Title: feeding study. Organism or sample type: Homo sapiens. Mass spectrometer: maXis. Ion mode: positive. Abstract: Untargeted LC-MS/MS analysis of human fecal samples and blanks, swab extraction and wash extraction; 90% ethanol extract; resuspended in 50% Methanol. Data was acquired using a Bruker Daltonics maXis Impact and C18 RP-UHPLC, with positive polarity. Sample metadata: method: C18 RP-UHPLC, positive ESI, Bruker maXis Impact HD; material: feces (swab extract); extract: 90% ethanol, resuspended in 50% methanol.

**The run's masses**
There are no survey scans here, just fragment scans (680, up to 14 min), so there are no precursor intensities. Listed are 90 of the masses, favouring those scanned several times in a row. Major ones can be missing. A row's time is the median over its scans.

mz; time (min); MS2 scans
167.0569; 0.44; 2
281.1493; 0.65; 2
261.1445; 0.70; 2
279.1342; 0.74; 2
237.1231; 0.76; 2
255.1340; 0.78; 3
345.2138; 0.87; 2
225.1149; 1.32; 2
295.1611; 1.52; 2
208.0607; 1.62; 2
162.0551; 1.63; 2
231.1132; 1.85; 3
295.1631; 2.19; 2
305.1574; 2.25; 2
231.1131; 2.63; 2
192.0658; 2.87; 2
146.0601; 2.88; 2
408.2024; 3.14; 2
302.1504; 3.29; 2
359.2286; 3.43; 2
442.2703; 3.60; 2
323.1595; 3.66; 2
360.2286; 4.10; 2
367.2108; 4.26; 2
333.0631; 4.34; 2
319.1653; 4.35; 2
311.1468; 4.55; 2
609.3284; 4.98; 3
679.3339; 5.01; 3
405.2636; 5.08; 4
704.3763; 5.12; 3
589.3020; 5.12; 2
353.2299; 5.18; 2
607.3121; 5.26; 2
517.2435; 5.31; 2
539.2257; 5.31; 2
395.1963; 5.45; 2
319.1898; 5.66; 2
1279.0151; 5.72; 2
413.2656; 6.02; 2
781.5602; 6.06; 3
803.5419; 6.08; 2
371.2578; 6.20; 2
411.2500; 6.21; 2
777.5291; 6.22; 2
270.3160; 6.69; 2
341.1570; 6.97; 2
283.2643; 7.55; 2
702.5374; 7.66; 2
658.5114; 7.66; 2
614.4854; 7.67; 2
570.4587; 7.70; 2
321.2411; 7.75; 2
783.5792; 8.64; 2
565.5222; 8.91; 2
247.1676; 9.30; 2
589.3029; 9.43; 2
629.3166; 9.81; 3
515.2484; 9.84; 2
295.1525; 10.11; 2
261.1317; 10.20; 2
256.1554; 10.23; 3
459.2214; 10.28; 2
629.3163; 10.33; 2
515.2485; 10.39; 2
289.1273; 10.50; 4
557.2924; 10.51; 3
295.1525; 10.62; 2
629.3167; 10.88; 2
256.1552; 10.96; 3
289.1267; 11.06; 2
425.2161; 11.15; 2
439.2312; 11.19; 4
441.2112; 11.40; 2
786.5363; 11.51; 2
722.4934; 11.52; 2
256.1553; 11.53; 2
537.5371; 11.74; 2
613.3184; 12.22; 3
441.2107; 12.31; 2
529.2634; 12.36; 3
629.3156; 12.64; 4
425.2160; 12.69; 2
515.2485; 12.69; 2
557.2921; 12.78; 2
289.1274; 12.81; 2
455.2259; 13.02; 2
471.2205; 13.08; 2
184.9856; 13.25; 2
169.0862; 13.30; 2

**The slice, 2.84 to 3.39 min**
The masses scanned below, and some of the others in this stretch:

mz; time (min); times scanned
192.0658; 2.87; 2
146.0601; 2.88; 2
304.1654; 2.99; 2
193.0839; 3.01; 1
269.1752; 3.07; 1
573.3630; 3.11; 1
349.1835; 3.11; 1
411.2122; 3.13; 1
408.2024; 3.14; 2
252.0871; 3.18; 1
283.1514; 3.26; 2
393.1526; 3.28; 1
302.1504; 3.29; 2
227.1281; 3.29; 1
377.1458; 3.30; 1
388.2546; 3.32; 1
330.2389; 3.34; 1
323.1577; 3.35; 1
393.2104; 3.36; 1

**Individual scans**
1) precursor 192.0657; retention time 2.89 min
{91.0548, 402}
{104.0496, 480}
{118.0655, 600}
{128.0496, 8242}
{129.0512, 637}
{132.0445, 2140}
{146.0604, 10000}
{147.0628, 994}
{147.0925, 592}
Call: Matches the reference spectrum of (2-oxo-2,3-dihydro-1H-indol-3-yl)acetic acid. Formula C10H9NO3, ion [M+H]+, structure c1cccc2c1C(CC(=O)O)C(O)=N2. The spectrum does not separate it from 2-oxo-1,2,3,4-tetrahydroquinoline-4-carboxylic acid (O=C1CC(C(=O)O)c2ccccc2N1).

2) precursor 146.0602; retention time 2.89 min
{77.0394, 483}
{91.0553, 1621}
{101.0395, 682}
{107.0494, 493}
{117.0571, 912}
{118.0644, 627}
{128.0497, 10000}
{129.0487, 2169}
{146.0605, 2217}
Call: Ion formula C9H8NO+; adduct and structure open. Class: Isoquinolines and derivatives.

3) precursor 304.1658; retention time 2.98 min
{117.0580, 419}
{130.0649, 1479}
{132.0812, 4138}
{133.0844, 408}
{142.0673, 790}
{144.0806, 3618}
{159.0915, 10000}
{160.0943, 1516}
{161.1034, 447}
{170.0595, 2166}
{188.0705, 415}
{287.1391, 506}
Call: [M+H]+ of C16H21N3O3; probably tryptophylvaline, CC(C)C(NC(=O)C(N)Cc1c[nH]c2ccccc12)C(=O)O or a near isomer. Class: Carboxylic acids and derivatives.

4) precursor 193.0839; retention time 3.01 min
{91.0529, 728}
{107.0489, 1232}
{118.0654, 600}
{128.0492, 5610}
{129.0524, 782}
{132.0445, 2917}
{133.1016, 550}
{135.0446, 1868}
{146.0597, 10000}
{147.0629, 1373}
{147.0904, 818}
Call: Small ions: 118.0654 C8H8N+. No formula scored well. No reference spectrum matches.

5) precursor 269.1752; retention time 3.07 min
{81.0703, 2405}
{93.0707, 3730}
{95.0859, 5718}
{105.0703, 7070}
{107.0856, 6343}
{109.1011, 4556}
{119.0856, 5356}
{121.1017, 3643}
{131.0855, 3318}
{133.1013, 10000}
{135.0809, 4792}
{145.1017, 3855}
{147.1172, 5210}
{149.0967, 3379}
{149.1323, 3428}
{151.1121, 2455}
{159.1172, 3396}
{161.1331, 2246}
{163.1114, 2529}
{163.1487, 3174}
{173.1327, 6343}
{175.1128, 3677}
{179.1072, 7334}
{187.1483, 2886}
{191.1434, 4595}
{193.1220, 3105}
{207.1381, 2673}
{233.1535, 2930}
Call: Ion formula C15H25O4+; adduct and structure open. Class: Prenol lipids.

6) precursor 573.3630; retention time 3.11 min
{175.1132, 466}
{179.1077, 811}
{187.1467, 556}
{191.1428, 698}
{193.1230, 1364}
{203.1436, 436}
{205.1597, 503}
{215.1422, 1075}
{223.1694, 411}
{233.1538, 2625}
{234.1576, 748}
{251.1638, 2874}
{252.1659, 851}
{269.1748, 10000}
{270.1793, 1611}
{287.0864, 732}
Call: Ion formula C30H53O10+; adduct and structure open.

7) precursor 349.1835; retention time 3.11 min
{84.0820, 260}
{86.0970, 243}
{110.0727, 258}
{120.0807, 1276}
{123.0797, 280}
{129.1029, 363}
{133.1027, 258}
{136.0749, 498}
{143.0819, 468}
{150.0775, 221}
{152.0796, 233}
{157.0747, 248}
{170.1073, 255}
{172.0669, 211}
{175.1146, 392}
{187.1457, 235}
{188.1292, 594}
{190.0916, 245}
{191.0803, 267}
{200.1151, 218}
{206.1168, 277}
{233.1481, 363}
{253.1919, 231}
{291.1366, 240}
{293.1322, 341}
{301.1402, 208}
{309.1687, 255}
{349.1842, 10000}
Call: [M+H]+ of C18H22F2N4O; best candidate, uncertain: Cc1ccc(C2CC(C(F)F)n3ncc(C(=O)NC(C)C)c3N2)cc1. This scan alone may not settle the call.
Possible structures for C18H22F2N4O [M+H]+ (probability): Cc1ccc(C2CC(C(F)F)n3ncc(C(=O)NC(C)C)c3N2)cc1 52%; not listed 48%

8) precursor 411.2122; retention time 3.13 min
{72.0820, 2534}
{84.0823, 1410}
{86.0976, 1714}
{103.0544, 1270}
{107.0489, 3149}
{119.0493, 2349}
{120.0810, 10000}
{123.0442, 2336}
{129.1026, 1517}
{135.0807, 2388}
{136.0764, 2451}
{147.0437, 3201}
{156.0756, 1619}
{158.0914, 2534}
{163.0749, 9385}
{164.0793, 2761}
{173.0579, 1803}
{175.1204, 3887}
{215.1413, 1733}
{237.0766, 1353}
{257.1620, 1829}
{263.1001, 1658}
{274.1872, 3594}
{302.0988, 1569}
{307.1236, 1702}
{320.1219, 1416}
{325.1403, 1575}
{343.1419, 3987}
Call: Small ions: 120.0810 C8H10N+, 103.0544 C8H7+, 86.0976 C5H12N+, 72.0820 C4H10N+. Commonly read as 120.0810 (phenylalanine immonium), 86.0976 (leucine or isoleucine immonium), though other structures fit. No formula scored well. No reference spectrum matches.

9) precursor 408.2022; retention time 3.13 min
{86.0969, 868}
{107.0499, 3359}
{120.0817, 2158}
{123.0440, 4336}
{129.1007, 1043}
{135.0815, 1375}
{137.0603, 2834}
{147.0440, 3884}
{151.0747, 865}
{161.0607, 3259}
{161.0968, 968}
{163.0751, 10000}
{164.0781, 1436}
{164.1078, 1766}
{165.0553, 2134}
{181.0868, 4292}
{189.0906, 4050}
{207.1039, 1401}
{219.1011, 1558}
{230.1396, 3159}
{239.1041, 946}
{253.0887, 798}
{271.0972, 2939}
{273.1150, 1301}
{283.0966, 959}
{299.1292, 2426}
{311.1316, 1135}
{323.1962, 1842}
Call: Ion formula C21H30NO7+; adduct and structure open.

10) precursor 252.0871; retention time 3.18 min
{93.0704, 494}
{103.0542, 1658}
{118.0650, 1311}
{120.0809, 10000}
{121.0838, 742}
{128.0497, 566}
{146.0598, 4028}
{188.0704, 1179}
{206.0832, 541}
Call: Losses from the precursor: CH2O2 + H2O to 188.0704. [M+H]+ of C12H13NO5; best candidate, uncertain: n-carboxyacetyl-d-phenylalanine, O=C(O)CC(=O)NC(Cc1ccccc1)C(=O)O.
Possible structures for C12H13NO5 [M+H]+ (probability): n-carboxyacetyl-d-phenylalanine, O=C(O)CC(=O)NC(Cc1ccccc1)C(=O)O 51%; not listed 49%

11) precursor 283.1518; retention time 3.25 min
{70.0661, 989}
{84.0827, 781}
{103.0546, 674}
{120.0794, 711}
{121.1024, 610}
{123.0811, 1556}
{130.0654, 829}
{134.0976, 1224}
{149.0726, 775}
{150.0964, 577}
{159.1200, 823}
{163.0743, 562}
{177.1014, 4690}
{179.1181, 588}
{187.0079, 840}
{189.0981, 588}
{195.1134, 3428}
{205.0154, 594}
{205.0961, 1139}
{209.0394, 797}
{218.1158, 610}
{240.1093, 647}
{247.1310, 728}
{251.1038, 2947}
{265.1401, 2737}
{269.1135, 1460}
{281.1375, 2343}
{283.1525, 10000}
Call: Losses from the precursor: H2O to 265.1401, 2 H2O to 247.1310. Small ions: 134.0976 C9H12N+, 130.0654 C9H8N+, 121.1024 C9H13+, 103.0546 C8H7+, 70.0661 C4H8N+. Commonly read as 130.0654 (indole methylene), 70.0661 (proline immonium), though other structures fit. No formula scored well. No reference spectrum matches.

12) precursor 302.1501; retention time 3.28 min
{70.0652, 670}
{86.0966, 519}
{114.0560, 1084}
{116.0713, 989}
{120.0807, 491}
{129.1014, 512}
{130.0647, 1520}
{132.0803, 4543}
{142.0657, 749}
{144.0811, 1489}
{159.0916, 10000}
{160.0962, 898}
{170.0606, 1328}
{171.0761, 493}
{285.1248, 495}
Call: [M+H]+ of C16H19N3O3; probably trp-pro, NC(Cc1c[nH]c2ccccc12)C(=O)N1CCCC1C(=O)O or a near isomer.

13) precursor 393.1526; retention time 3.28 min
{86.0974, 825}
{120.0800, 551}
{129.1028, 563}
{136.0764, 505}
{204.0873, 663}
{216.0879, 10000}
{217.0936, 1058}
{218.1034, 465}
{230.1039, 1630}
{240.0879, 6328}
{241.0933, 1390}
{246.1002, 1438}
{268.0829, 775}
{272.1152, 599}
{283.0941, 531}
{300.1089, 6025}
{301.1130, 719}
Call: [M+H]+ of C16H20N6O6; best candidate, uncertain: COC(=O)NC(C(=O)OC)C(O)Cc1c(C)nc2n(C)c3nc[nH]c3c(=O)n12.
Possible structures for C16H20N6O6 [M+H]+ (probability): COC(=O)NC(C(=O)OC)C(O)Cc1c(C)nc2n(C)c3nc[nH]c3c(=O)n12 64%; COC(=O)NC(CC(O)c1c(C)nc2n(C)c3nc[nH]c3c(=O)n12)C(=O)OC (in silico) 3%; not listed 33%

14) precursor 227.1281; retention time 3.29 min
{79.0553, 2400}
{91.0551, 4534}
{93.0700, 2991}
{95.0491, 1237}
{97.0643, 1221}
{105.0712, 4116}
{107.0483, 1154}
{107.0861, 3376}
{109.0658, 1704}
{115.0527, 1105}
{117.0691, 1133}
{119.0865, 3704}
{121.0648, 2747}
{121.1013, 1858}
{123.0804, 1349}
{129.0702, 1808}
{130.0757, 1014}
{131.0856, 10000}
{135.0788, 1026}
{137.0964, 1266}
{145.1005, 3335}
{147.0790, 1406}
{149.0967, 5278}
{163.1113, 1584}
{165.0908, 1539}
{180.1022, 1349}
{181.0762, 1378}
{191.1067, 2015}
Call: Formula C12H18O4, ion [M+H]+. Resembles 12-hydroxyjasmonic acid (O=C(O)CC1CCC(=O)C1CC=CCCO) but not peak for peak; possibly an isomer.

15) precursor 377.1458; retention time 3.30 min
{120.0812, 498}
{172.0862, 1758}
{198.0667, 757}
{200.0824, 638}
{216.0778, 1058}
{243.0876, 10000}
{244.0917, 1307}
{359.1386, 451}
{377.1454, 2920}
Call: Tentative: Riboflavin (C17H20N4O6, [M+H]+), Cc1cc2nc3c(=O)[nH]c(=O)nc-3n(CC(O)C(O)C(O)CO)c2cc1C, or a close isomer. (Pteridines and derivatives)

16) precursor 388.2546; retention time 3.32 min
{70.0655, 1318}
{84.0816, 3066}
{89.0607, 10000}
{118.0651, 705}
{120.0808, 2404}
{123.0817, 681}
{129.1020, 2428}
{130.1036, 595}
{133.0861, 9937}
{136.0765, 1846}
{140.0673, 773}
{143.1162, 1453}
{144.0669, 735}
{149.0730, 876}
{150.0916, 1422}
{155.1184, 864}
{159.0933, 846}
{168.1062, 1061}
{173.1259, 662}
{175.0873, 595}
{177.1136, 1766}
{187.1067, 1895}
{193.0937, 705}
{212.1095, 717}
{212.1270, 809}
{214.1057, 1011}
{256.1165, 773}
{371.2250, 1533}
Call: Tentative composition C16H38NO9+.

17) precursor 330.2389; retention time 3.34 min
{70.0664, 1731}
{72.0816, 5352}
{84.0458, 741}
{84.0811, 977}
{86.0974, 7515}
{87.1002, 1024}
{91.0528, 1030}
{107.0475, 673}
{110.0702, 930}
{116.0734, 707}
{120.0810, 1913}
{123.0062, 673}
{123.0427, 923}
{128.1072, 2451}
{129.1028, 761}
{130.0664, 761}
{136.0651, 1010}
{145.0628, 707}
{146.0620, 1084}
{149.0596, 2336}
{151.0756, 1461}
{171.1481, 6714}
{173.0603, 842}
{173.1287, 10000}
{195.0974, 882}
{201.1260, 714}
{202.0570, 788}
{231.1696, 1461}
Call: Tentative composition C16H32N3O4+.
Possible structures for C16H31N3O4 [M+H]+ (probability): Val-Val-Ile, CCC(C)C(NC(=O)C(NC(=O)C(N)C(C)C)C(C)C)C(=O)O 10%; Val-Val-Leu, CC(C)CC(NC(=O)C(NC(=O)C(N)C(C)C)C(C)C)C(=O)O 5%; Ile-Val-Val, CCC(C)C(N)C(=O)NC(C(=O)NC(C(=O)O)C(C)C)C(C)C 4%; not listed 81%

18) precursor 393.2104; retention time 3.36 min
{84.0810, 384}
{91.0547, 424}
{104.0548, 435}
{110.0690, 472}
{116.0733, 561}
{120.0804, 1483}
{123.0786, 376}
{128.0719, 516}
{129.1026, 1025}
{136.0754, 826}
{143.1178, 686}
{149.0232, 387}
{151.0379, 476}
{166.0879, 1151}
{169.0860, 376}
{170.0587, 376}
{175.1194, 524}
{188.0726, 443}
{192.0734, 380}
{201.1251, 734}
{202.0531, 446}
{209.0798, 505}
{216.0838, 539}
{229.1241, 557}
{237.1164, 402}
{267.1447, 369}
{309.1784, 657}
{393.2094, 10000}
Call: Small ions: 128.0719 C6H10NO2+, 91.0547 C7H7+, 84.0810 C5H10N+. Commonly read as 91.0547 (benzyl or tropylium), 84.0810 (lysine or pipecolate immonium), though other structures fit. No formula scored well. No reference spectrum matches.

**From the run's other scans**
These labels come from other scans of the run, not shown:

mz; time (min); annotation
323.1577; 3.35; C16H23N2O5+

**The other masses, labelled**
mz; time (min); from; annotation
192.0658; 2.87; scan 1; putatively (2-oxo-2,3-dihydro-1H-indol-3-yl)acetic acid or an isomer, C10H9NO3 [M+H]+
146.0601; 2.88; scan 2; C9H8NO+
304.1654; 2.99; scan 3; likely tryptophylvaline or an isomer, C16H21N3O3 [M+H]+
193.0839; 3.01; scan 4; unassigned
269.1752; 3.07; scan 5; C15H25O4+
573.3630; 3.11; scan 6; C30H53O10+
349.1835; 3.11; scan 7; tentatively Cc1ccc(C2CC(C(F)F)n3ncc(C(=O)NC(C)C)c3N2)cc1, C18H22F2N4O [M+H]+
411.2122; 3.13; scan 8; unassigned
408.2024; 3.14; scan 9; C21H30NO7+
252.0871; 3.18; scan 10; tentatively n-carboxyacetyl-d-phenylalanine, C12H13NO5 [M+H]+
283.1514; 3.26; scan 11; unassigned
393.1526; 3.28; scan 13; tentatively COC(=O)NC(C(=O)OC)C(O)Cc1c(C)nc2n(C)c3nc[nH]c3c(=O)n12, C16H20N6O6 [M+H]+
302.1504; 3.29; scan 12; likely trp-pro or an isomer, C16H19N3O3 [M+H]+
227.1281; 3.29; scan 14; tentatively 12-hydroxyjasmonic acid or an isomer, C12H18O4 [M+H]+
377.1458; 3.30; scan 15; tentatively Riboflavin or an isomer, C17H20N4O6 [M+H]+
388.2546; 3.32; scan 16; tentatively C16H38NO9+
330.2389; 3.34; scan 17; tentatively C16H32N3O4+
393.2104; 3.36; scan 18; unassigned